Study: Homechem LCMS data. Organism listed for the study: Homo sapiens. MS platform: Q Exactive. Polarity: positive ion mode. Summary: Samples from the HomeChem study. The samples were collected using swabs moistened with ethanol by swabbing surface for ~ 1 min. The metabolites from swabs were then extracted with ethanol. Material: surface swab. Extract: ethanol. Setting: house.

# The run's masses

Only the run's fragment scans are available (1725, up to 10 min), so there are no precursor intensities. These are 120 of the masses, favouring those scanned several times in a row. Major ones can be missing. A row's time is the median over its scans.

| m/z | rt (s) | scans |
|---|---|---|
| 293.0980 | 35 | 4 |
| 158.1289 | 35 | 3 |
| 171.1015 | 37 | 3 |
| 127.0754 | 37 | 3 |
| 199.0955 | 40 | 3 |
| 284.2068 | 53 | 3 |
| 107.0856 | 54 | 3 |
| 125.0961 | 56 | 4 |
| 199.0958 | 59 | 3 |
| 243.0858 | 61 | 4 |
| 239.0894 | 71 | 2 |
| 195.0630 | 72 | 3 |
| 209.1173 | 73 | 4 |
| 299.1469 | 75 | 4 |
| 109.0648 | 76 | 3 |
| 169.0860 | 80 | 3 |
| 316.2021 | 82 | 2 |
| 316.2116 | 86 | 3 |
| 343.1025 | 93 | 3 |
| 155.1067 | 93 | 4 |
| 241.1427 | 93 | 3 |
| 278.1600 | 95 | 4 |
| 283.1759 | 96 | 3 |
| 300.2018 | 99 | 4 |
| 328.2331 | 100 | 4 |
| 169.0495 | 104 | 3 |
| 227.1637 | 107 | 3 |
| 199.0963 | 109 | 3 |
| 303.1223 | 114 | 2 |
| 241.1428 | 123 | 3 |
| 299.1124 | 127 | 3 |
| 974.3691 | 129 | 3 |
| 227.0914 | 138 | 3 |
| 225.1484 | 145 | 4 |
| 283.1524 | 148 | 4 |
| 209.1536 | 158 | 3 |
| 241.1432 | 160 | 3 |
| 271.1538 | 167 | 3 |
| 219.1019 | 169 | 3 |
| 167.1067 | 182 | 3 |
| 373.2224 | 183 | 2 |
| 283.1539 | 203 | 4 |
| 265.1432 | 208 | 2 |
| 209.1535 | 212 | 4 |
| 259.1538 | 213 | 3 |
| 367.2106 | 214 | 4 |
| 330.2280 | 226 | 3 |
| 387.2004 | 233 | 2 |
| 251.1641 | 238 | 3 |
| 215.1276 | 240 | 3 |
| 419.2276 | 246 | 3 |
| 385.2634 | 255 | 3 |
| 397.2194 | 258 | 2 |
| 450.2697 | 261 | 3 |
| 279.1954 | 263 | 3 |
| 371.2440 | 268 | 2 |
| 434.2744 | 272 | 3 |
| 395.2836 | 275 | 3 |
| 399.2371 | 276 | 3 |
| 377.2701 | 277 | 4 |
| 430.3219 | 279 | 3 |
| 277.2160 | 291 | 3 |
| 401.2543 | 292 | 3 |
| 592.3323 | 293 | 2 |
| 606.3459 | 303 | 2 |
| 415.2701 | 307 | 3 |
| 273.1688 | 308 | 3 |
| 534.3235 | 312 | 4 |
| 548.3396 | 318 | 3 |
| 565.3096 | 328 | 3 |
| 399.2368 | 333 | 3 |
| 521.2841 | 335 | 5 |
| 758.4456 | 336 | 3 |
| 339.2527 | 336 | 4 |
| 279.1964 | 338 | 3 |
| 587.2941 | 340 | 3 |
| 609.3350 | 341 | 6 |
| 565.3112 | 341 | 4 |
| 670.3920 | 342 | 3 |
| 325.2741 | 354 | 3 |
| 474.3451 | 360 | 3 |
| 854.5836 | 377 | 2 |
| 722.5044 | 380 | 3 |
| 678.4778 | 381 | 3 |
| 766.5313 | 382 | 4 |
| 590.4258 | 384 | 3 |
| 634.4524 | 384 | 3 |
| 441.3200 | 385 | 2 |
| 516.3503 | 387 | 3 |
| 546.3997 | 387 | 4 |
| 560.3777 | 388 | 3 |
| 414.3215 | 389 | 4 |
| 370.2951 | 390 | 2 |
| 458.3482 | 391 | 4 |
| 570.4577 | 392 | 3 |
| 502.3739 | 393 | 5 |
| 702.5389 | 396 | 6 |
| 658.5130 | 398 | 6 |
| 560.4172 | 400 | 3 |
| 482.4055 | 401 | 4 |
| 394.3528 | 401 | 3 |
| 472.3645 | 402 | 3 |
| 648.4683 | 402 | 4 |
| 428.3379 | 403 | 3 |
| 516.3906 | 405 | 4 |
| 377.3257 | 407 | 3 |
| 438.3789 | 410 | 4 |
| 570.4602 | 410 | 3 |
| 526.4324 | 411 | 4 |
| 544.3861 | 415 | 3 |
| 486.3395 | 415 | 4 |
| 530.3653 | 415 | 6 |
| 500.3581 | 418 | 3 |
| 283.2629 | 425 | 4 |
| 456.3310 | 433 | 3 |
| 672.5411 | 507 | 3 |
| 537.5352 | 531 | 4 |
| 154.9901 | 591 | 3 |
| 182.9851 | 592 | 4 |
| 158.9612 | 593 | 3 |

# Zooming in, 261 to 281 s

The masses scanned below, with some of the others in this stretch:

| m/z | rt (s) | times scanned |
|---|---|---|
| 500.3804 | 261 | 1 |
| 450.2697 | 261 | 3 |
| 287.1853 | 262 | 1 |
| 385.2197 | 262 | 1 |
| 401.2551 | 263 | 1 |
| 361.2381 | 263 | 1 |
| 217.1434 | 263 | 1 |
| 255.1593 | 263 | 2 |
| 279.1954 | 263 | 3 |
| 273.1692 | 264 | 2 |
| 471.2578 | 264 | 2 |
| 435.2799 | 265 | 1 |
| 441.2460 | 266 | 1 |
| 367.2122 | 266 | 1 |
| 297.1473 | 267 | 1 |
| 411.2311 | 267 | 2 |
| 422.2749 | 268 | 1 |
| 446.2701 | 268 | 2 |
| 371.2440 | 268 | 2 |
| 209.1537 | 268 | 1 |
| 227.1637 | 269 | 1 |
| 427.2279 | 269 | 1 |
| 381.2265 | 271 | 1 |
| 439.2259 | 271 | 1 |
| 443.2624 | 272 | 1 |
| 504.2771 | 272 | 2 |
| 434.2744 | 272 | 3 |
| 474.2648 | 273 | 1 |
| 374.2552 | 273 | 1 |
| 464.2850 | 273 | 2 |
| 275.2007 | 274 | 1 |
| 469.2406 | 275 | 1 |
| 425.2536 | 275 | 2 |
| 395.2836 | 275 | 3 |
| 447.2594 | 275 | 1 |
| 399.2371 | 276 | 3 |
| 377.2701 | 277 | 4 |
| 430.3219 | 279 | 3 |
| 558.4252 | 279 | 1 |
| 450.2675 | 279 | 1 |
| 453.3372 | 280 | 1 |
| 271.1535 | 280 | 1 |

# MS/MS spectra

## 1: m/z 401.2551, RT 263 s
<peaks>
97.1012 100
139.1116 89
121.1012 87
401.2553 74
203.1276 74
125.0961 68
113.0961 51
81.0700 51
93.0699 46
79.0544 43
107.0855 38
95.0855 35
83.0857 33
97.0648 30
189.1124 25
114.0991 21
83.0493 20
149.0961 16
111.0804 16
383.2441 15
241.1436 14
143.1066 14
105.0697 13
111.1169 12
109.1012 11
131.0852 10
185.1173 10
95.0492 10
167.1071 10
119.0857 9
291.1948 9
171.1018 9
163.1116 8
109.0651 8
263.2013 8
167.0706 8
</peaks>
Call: Losses from the precursor: H2O to 383.2441. Small ions: 171.1018 C9H15O3+, 167.1071 C10H15O2+, 167.0706 C9H11O3+, 163.1116 C11H15O+, 143.1066 C8H15O2+, 139.1116 C9H15O+, 131.0852 C10H11+, 121.1012 C9H13+, 119.0857 C9H11+, 113.0961 C7H13O+, 111.1169 C8H15+, 111.0804 C7H11O+, 109.1012 C8H13+, 109.0651 C7H9O+, 107.0855 C8H11+, 105.0697 C8H9+, 97.1012 C7H13+, 97.0648 C6H9O+, 95.0855 C7H11+, 95.0492 C6H7O+, 93.0699 C7H9+, 83.0857 C6H11+, 83.0493 C5H7O+, 81.0700 C6H9+, 79.0544 C6H7+. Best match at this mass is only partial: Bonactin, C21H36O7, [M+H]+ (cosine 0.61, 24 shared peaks).

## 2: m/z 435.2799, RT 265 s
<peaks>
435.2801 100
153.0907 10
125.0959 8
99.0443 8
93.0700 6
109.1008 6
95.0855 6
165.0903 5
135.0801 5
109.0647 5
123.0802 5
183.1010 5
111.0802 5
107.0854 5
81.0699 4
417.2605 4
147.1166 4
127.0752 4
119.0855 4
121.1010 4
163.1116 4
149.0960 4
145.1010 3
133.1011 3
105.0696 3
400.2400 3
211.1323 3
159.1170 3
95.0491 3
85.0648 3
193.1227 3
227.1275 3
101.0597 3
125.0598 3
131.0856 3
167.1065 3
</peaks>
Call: Small ions: 163.1116 C11H15O+, 159.1170 C12H15+, 147.1166 C11H15+, 145.1010 C11H13+, 133.1011 C10H13+, 131.0856 C10H11+, 127.0752 C7H11O2+, 125.0598 C7H9O2+, 123.0802 C8H11O+, 121.1010 C9H13+, 119.0855 C9H11+, 111.0802 C7H11O+, 109.1008 C8H13+, 109.0647 C7H9O+, 107.0854 C8H11+, 105.0696 C8H9+, 101.0597 C5H9O2+, 99.0443 C5H7O2+, 95.0855 C7H11+, 95.0491 C6H7O+, 93.0700 C7H9+, 85.0648 C5H9O+, 81.0699 C6H9+.

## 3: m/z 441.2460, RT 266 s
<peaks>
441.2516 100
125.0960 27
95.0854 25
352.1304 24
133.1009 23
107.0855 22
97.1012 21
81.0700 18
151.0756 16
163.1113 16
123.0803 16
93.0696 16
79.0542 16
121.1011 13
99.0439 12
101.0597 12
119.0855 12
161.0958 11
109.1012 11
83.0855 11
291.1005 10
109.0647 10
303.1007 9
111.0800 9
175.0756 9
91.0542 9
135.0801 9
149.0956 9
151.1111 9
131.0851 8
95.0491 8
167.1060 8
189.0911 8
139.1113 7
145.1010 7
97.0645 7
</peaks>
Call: Small ions: 151.0756 C9H11O2+, 145.1010 C11H13+, 133.1009 C10H13+, 131.0851 C10H11+, 123.0803 C8H11O+, 121.1011 C9H13+, 119.0855 C9H11+, 109.1012 C8H13+, 109.0647 C7H9O+, 107.0855 C8H11+, 101.0597 C5H9O2+, 99.0439 C5H7O2+, 97.1012 C7H13+, 97.0645 C6H9O+, 95.0854 C7H11+, 95.0491 C6H7O+, 93.0696 C7H9+, 91.0542 C7H7+, 83.0855 C6H11+, 81.0700 C6H9+, 79.0542 C6H7+. Possible markers: 91.0542 (benzyl or tropylium).

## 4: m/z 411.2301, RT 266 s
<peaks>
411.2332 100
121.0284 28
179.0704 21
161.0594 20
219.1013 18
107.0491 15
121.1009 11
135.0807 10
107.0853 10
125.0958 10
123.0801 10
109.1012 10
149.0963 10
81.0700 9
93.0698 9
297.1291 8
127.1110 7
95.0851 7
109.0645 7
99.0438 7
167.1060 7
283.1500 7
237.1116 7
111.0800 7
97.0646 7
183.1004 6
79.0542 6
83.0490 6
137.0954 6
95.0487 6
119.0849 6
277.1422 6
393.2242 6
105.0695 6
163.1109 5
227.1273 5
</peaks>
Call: Small ions: 123.0801 C8H11O+, 121.1009 C9H13+, 119.0849 C9H11+, 109.1012 C8H13+, 109.0645 C7H9O+, 107.0853 C8H11+, 107.0491 C7H7O+, 105.0695 C8H9+, 99.0438 C5H7O2+, 97.0646 C6H9O+, 95.0851 C7H11+, 93.0698 C7H9+, 83.0490 C5H7O+, 81.0700 C6H9+, 79.0542 C6H7+.

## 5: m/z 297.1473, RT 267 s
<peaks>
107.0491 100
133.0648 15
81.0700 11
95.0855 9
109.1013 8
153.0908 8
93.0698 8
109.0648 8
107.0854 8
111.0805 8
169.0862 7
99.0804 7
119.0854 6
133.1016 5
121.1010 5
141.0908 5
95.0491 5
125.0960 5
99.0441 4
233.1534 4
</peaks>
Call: Best ion formula, uncertain: C19H21O3+.
Peak assignments: 169.0862: C9H13O3+; 153.0908: C9H13O2+; 141.0908: C8H13O2+; 133.1016: C10H13+; 133.0648: C9H9O+; 121.1010: C9H13+; 119.0854: C9H11+; 111.0805: C7H11O+; 109.1013: C8H13+; 109.0648: C7H9O+; 107.0854: C8H11+; 107.0491: C7H7O+; 99.0804: C6H11O+; 99.0441: C5H7O2+; 95.0855: C7H11+; 95.0491: C6H7O+; 93.0698: C7H9+; 81.0700: C6H9+

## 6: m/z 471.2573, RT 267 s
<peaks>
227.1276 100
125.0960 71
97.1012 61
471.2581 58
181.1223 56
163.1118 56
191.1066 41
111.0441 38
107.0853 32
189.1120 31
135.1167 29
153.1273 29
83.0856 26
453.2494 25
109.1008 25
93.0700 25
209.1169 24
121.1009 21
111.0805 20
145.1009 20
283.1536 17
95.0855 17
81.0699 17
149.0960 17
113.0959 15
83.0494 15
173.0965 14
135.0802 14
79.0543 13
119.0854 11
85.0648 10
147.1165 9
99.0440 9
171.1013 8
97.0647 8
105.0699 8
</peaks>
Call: Ion C24H39O9+, likely [M+H]+ of C24H38O9; structure open.
Peak assignments: 471.2581: precursor; 453.2494: C24H37O8+; 283.1536: C15H23O5+; 227.1276: C12H19O4+; 209.1169: C12H17O3+; 191.1066: C12H15O2+; 189.1120: C9H17O4+; 181.1223: C11H17O2+; 173.0965: C12H13O+; 171.1013: C9H15O3+; 163.1118: C11H15O+; 153.1273: C10H17O+; 147.1165: C11H15+; 145.1009: C11H13+; 135.1167: C10H15+; 121.1009: C9H13+; 119.0854: C9H11+; 113.0959: C7H13O+; 111.0805: C7H11O+; 111.0441: C6H7O2+; 109.1008: C8H13+; 107.0853: C8H11+; 105.0699: C8H9+; 99.0440: C5H7O2+; 97.1012: C7H13+; 97.0647: C6H9O+; 95.0855: C7H11+; 93.0700: C7H9+; 85.0648: C5H9O+; 83.0856: C6H11+; 83.0494: C5H7O+; 81.0699: C6H9+; 79.0543: C6H7+

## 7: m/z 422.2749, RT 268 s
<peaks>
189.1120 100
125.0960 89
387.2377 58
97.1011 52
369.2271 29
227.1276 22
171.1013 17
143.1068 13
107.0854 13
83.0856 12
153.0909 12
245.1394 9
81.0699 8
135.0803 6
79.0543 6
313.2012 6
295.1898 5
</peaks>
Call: Best ion formula, uncertain: C20H40NO8+.
Peak assignments: 387.2377: C20H35O7+; 369.2271: C20H33O6+; 313.2012: C17H29O5+; 295.1898: C17H27O4+; 227.1276: C12H19O4+; 189.1120: C9H17O4+; 171.1013: C9H15O3+; 153.0909: C9H13O2+; 143.1068: C8H15O2+; 107.0854: C8H11+; 97.1011: C7H13+; 83.0856: C6H11+; 81.0699: C6H9+; 79.0543: C6H7+

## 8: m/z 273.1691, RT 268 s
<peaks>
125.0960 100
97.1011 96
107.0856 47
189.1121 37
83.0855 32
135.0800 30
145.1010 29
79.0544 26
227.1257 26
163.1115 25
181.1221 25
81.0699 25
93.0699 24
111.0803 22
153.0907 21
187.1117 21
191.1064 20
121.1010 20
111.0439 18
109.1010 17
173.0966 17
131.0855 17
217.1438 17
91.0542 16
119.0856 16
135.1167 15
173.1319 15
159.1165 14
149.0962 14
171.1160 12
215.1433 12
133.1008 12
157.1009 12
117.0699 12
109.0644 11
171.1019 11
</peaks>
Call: Best ion formula, uncertain: C14H25O5+.
Peak assignments: 217.1438: C11H21O4+; 191.1064: C12H15O2+; 189.1121: C9H17O4+; 187.1117: C13H15O+; 181.1221: C11H17O2+; 173.1319: C13H17+; 173.0966: C12H13O+; 171.1160: C13H15+; 171.1019: C9H15O3+; 163.1115: C11H15O+; 159.1165: C12H15+; 157.1009: C12H13+; 153.0907: C9H13O2+; 145.1010: C11H13+; 135.1167: C10H15+; 133.1008: C10H13+; 131.0855: C10H11+; 121.1010: C9H13+; 119.0856: C9H11+; 117.0699: C9H9+; 111.0803: C7H11O+; 111.0439: C6H7O2+; 109.1010: C8H13+; 109.0644: C7H9O+; 107.0856: C8H11+; 97.1011: C7H13+; 93.0699: C7H9+; 91.0542: C7H7+; 83.0855: C6H11+; 81.0699: C6H9+; 79.0544: C6H7+

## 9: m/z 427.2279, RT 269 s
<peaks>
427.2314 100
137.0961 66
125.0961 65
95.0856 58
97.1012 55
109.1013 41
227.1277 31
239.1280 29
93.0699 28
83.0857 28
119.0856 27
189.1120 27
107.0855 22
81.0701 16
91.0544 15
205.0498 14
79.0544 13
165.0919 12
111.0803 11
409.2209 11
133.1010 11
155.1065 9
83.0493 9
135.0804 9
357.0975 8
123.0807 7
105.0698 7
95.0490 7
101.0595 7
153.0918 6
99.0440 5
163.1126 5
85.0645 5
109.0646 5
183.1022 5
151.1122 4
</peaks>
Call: Best ion formula, uncertain: C20H36NaO8+.
Peak assignments: 427.2314: precursor; 409.2209: C20H34NaO7+; 239.1280: C13H19O4+; 227.1277: C12H19O4+; 205.0498: C11H9O4+; 189.1120: C9H17O4+; 183.1022: C10H15O3+; 165.0919: C10H13O2+; 163.1126: C11H15O+; 155.1065: C9H15O2+; 153.0918: C9H13O2+; 151.1122: C10H15O+; 137.0961: C9H13O+; 133.1010: C10H13+; 123.0807: C8H11O+; 119.0856: C9H11+; 111.0803: C7H11O+; 109.1013: C8H13+; 109.0646: C7H9O+; 107.0855: C8H11+; 105.0698: C8H9+; 101.0595: C5H9O2+; 99.0440: C5H7O2+; 97.1012: C7H13+; 95.0856: C7H11+; 95.0490: C6H7O+; 93.0699: C7H9+; 91.0544: C7H7+; 85.0645: C5H9O+; 83.0857: C6H11+; 83.0493: C5H7O+; 81.0701: C6H9+; 79.0544: C6H7+

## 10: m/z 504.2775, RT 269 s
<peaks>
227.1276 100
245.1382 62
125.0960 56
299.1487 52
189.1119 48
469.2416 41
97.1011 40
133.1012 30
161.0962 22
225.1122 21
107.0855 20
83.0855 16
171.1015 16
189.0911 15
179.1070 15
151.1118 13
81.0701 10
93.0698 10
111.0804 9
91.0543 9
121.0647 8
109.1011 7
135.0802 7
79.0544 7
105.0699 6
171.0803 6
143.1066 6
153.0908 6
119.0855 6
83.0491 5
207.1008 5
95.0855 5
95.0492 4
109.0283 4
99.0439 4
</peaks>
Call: Losses from the precursor: H2O + NH3 to 469.2416. Formula candidates: C28H42NO5S+, score 0.59. Assuming C28H42NO5S+: assigned ions: 469.2416 C28H37O4S+, 245.1382 C12H21O5+, 227.1276 C12H19O4+, 225.1122 C12H17O4+, 207.1008 C12H15O3+, 189.1119 C9H17O4+, 189.0911 C12H13O2+, 179.1070 C11H15O2+, 171.1015 C9H15O3+, 171.0803 C12H11O+, 161.0962 C11H13O+, 153.0908 C9H13O2+, 151.1118 C10H15O+, 143.1066 C8H15O2+, 133.1012 C10H13+, 121.0647 C8H9O+, 119.0855 C9H11+, 111.0804 C7H11O+, 109.1011 C8H13+, 109.0283 C6H5O2+, 107.0855 C8H11+, 105.0699 C8H9+, 99.0439 C5H7O2+, 97.1011 C7H13+, 95.0855 C7H11+, 95.0492 C6H7O+, 93.0698 C7H9+, 91.0543 C7H7+, 83.0855 C6H11+, 83.0491 C5H7O+, 81.0701 C6H9+, 79.0544 C6H7+.

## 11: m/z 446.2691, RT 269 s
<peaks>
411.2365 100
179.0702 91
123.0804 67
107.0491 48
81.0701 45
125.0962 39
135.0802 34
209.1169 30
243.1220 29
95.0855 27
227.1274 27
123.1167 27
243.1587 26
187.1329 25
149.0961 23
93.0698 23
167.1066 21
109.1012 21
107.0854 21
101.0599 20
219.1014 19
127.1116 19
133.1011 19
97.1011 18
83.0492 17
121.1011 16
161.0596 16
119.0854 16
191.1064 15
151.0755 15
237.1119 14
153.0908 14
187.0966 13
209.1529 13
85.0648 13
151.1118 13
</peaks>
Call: Small ions: 151.1118 C10H15O+, 151.0755 C9H11O2+, 133.1011 C10H13+, 127.1116 C8H15O+, 123.1167 C9H15+, 123.0804 C8H11O+, 121.1011 C9H13+, 119.0854 C9H11+, 109.1012 C8H13+, 107.0854 C8H11+, 107.0491 C7H7O+, 101.0599 C5H9O2+, 97.1011 C7H13+, 95.0855 C7H11+, 93.0698 C7H9+, 85.0648 C5H9O+, 83.0492 C5H7O+, 81.0701 C6H9+.

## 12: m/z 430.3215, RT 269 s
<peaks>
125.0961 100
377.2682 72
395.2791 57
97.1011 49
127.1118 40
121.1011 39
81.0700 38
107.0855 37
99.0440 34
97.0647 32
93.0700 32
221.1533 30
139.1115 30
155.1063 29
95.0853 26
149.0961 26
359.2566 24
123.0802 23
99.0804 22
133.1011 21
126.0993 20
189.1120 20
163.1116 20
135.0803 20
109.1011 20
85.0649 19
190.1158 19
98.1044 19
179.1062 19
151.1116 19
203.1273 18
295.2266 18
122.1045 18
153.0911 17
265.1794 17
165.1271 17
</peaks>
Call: Small ions: 165.1271 C11H17O+, 163.1116 C11H15O+, 155.1063 C9H15O2+, 153.0911 C9H13O2+, 151.1116 C10H15O+, 139.1115 C9H15O+, 133.1011 C10H13+, 127.1118 C8H15O+, 123.0802 C8H11O+, 121.1011 C9H13+, 109.1011 C8H13+, 107.0855 C8H11+, 99.0804 C6H11O+, 99.0440 C5H7O2+, 97.1011 C7H13+, 97.0647 C6H9O+, 95.0853 C7H11+, 93.0700 C7H9+, 85.0649 C5H9O+, 81.0700 C6H9+.

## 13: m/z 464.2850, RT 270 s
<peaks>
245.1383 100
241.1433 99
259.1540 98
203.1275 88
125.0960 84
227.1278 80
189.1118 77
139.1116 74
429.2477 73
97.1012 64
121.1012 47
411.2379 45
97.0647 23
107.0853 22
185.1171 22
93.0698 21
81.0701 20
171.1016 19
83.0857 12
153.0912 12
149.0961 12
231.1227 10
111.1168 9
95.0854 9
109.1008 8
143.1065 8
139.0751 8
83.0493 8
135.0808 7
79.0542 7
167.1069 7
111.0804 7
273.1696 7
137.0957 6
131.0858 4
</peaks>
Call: Best ion formula, uncertain: C22H42NO9+.
Peak assignments: 429.2477: C22H37O8+; 411.2379: C22H35O7+; 273.1696: C14H25O5+; 259.1540: C13H23O5+; 245.1383: C12H21O5+; 241.1433: C13H21O4+; 231.1227: C11H19O5+; 227.1278: C12H19O4+; 203.1275: C10H19O4+; 189.1118: C9H17O4+; 185.1171: C10H17O3+; 171.1016: C9H15O3+; 167.1069: C10H15O2+; 153.0912: C9H13O2+; 143.1065: C8H15O2+; 139.1116: C9H15O+; 139.0751: C8H11O2+; 137.0957: C9H13O+; 131.0858: C10H11+; 121.1012: C9H13+; 111.1168: C8H15+; 111.0804: C7H11O+; 109.1008: C8H13+; 107.0853: C8H11+; 97.1012: C7H13+; 97.0647: C6H9O+; 95.0854: C7H11+; 93.0698: C7H9+; 83.0857: C6H11+; 83.0493: C5H7O+; 81.0701: C6H9+; 79.0542: C6H7+

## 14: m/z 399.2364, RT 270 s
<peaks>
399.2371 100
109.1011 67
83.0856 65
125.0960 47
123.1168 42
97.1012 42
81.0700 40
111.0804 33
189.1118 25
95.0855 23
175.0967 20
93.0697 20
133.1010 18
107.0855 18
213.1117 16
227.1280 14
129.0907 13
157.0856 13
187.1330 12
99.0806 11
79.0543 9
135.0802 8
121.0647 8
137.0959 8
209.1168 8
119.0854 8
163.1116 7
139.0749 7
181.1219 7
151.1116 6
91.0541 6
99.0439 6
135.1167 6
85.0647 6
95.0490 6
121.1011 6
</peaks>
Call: Best ion formula, uncertain: C21H35O7+. Another ion of the same compound would help confirm this.
Peak assignments: 399.2371: precursor; 227.1280: C12H19O4+; 213.1117: C11H17O4+; 209.1168: C12H17O3+; 189.1118: C9H17O4+; 187.1330: C10H19O3+; 181.1219: C11H17O2+; 175.0967: C8H15O4+; 163.1116: C11H15O+; 157.0856: C8H13O3+; 151.1116: C10H15O+; 139.0749: C8H11O2+; 137.0959: C9H13O+; 135.1167: C10H15+; 133.1010: C10H13+; 129.0907: C7H13O2+; 123.1168: C9H15+; 121.1011: C9H13+; 121.0647: C8H9O+; 119.0854: C9H11+; 111.0804: C7H11O+; 109.1011: C8H13+; 107.0855: C8H11+; 99.0806: C6H11O+; 99.0439: C5H7O2+; 97.1012: C7H13+; 95.0855: C7H11+; 95.0490: C6H7O+; 93.0697: C7H9+; 91.0541: C7H7+; 85.0647: C5H9O+; 83.0856: C6H11+; 81.0700: C6H9+; 79.0543: C6H7+

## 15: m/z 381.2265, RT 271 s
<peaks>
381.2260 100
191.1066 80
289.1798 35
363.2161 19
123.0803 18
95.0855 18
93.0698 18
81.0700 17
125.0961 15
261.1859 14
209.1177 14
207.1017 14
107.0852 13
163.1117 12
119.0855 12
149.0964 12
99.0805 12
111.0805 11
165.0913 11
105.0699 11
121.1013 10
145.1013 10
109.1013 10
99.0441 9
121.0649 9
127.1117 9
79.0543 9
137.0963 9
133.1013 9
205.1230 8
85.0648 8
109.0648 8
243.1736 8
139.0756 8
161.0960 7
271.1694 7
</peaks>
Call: The ion is C21H33O6+. This scan alone may not settle the call.
Peak assignments: 381.2260: precursor; 363.2161: C21H31O5+; 289.1798: C18H25O3+; 271.1694: C18H23O2+; 261.1859: C17H25O2+; 243.1736: C17H23O+; 209.1177: C12H17O3+; 207.1017: C12H15O3+; 205.1230: C13H17O2+; 191.1066: C12H15O2+; 165.0913: C10H13O2+; 163.1117: C11H15O+; 161.0960: C11H13O+; 145.1013: C11H13+; 139.0756: C8H11O2+; 137.0963: C9H13O+; 133.1013: C10H13+; 127.1117: C8H15O+; 123.0803: C8H11O+; 121.1013: C9H13+; 121.0649: C8H9O+; 119.0855: C9H11+; 111.0805: C7H11O+; 109.1013: C8H13+; 109.0648: C7H9O+; 107.0852: C8H11+; 105.0699: C8H9+; 99.0805: C6H11O+; 99.0441: C5H7O2+; 95.0855: C7H11+; 93.0698: C7H9+; 85.0648: C5H9O+; 81.0700: C6H9+; 79.0543: C6H7+

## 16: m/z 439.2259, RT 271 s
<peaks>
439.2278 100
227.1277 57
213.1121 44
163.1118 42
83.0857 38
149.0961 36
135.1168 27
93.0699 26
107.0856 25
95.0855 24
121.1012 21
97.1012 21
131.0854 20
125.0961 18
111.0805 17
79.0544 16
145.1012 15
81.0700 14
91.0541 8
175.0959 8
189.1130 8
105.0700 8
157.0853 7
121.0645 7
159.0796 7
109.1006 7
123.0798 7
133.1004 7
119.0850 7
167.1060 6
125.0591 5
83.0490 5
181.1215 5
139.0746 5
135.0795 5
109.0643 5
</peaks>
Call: Small ions: 163.1118 C11H15O+, 145.1012 C11H13+, 135.1168 C10H15+, 131.0854 C10H11+, 121.1012 C9H13+, 121.0645 C8H9O+, 119.0850 C9H11+, 111.0805 C7H11O+, 109.1006 C8H13+, 107.0856 C8H11+, 105.0700 C8H9+, 97.1012 C7H13+, 95.0855 C7H11+, 93.0699 C7H9+, 91.0541 C7H7+, 83.0857 C6H11+, 83.0490 C5H7O+, 81.0700 C6H9+, 79.0544 C6H7+.

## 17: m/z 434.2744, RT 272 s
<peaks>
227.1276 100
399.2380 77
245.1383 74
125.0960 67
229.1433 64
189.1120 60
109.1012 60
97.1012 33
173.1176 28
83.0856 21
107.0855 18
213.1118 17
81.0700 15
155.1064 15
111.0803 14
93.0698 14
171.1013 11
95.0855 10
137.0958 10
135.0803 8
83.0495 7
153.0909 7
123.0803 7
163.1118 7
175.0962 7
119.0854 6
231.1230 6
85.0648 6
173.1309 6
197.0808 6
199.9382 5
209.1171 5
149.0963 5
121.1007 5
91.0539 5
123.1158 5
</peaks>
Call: Ion C21H40NO8+, likely [M+NH4]+ of C21H36O8; structure open.
Peak assignments: 399.2380: C21H35O7+; 245.1383: C12H21O5+; 231.1230: C11H19O5+; 229.1433: C12H21O4+; 227.1276: C12H19O4+; 213.1118: C11H17O4+; 209.1171: C12H17O3+; 197.0808: C10H13O4+; 189.1120: C9H17O4+; 175.0962: C8H15O4+; 173.1176: C9H17O3+; 171.1013: C9H15O3+; 163.1118: C11H15O+; 155.1064: C9H15O2+; 153.0909: C9H13O2+; 137.0958: C9H13O+; 123.0803: C8H11O+; 121.1007: C9H13+; 119.0854: C9H11+; 111.0803: C7H11O+; 109.1012: C8H13+; 107.0855: C8H11+; 97.1012: C7H13+; 95.0855: C7H11+; 93.0698: C7H9+; 91.0539: C7H7+; 85.0648: C5H9O+; 83.0856: C6H11+; 83.0495: C5H7O+; 81.0700: C6H9+

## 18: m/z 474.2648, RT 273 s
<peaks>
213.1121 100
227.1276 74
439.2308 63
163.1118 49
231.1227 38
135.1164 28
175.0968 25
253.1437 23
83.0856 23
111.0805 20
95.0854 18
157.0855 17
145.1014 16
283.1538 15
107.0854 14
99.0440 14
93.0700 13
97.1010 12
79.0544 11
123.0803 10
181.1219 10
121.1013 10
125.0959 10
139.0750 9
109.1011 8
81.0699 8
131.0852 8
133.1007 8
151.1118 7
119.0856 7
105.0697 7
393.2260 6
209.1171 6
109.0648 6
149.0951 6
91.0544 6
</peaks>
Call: Small ions: 163.1118 C11H15O+, 157.0855 C8H13O3+, 151.1118 C10H15O+, 145.1014 C11H13+, 135.1164 C10H15+, 133.1007 C10H13+, 131.0852 C10H11+, 123.0803 C8H11O+, 121.1013 C9H13+, 119.0856 C9H11+, 111.0805 C7H11O+, 109.1011 C8H13+, 109.0648 C7H9O+, 107.0854 C8H11+, 105.0697 C8H9+, 99.0440 C5H7O2+, 97.1010 C7H13+, 95.0854 C7H11+, 93.0700 C7H9+, 91.0544 C7H7+, 83.0856 C6H11+, 81.0699 C6H9+, 79.0544 C6H7+.

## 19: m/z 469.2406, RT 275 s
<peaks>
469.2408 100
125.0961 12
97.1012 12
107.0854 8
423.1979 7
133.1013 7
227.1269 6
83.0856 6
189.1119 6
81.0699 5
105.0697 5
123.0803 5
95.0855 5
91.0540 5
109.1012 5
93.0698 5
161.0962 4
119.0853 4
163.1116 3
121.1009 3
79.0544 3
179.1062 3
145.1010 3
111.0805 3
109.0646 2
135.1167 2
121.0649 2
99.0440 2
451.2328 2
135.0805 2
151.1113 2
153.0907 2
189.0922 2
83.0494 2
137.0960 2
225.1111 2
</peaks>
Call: Best ion formula, uncertain: C22H38NaO9+.
Peak assignments: 469.2408: precursor; 423.1979: C20H32NaO8+; 227.1269: C12H19O4+; 225.1111: C12H17O4+; 189.1119: C9H17O4+; 179.1062: C11H15O2+; 163.1116: C11H15O+; 161.0962: C11H13O+; 153.0907: C9H13O2+; 151.1113: C10H15O+; 145.1010: C11H13+; 137.0960: C9H13O+; 135.1167: C10H15+; 133.1013: C10H13+; 123.0803: C8H11O+; 121.1009: C9H13+; 121.0649: C8H9O+; 119.0853: C9H11+; 111.0805: C7H11O+; 109.1012: C8H13+; 109.0646: C7H9O+; 107.0854: C8H11+; 105.0697: C8H9+; 99.0440: C5H7O2+; 97.1012: C7H13+; 95.0855: C7H11+; 93.0698: C7H9+; 91.0540: C7H7+; 83.0856: C6H11+; 83.0494: C5H7O+; 81.0699: C6H9+; 79.0544: C6H7+

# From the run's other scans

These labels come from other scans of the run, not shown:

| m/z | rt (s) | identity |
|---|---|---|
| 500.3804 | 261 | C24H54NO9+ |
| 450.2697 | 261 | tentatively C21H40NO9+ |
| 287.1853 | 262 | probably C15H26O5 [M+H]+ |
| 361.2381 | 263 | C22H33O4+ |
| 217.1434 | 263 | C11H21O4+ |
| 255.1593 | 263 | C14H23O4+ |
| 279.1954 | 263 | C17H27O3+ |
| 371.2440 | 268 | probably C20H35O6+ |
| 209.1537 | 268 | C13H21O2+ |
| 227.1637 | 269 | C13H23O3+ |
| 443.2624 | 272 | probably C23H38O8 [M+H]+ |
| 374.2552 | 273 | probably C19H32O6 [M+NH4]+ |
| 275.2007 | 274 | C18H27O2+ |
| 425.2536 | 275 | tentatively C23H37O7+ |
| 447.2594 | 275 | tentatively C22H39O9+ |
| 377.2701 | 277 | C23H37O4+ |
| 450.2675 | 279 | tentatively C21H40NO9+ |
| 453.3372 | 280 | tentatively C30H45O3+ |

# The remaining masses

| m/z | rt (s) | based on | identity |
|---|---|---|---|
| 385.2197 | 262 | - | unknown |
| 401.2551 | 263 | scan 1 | unknown |
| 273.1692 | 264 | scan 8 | tentatively C14H25O5+ |
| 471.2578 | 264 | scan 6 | probably C24H38O9 [M+H]+ |
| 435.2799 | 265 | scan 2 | unknown |
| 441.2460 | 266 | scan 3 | unknown |
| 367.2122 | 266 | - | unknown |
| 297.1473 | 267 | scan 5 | tentatively C19H21O3+ |
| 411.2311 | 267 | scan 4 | unknown |
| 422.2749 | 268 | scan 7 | tentatively C20H40NO8+ |
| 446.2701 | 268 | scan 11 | unknown |
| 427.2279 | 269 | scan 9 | tentatively C20H36NaO8+ |
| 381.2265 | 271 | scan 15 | probably C21H33O6+ |
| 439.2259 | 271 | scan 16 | unknown |
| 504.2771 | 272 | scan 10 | unknown |
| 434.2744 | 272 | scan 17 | probably C21H36O8 [M+NH4]+ |
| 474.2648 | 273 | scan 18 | unknown |
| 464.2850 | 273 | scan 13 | tentatively C22H42NO9+ |
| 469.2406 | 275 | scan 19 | tentatively C22H38NaO9+ |
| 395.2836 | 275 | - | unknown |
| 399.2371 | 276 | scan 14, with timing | probably [M+H-H2O]+ of the molecule that gives 434.2744 (C21H36O8) |
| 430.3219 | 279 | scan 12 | unknown |
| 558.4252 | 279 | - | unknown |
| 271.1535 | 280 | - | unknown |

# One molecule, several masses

- At 272 s, 2 masses probably come from one molecule, C21H36O8: 434.2744 [M+NH4]+ and 399.2371 [M+H-H2O]+.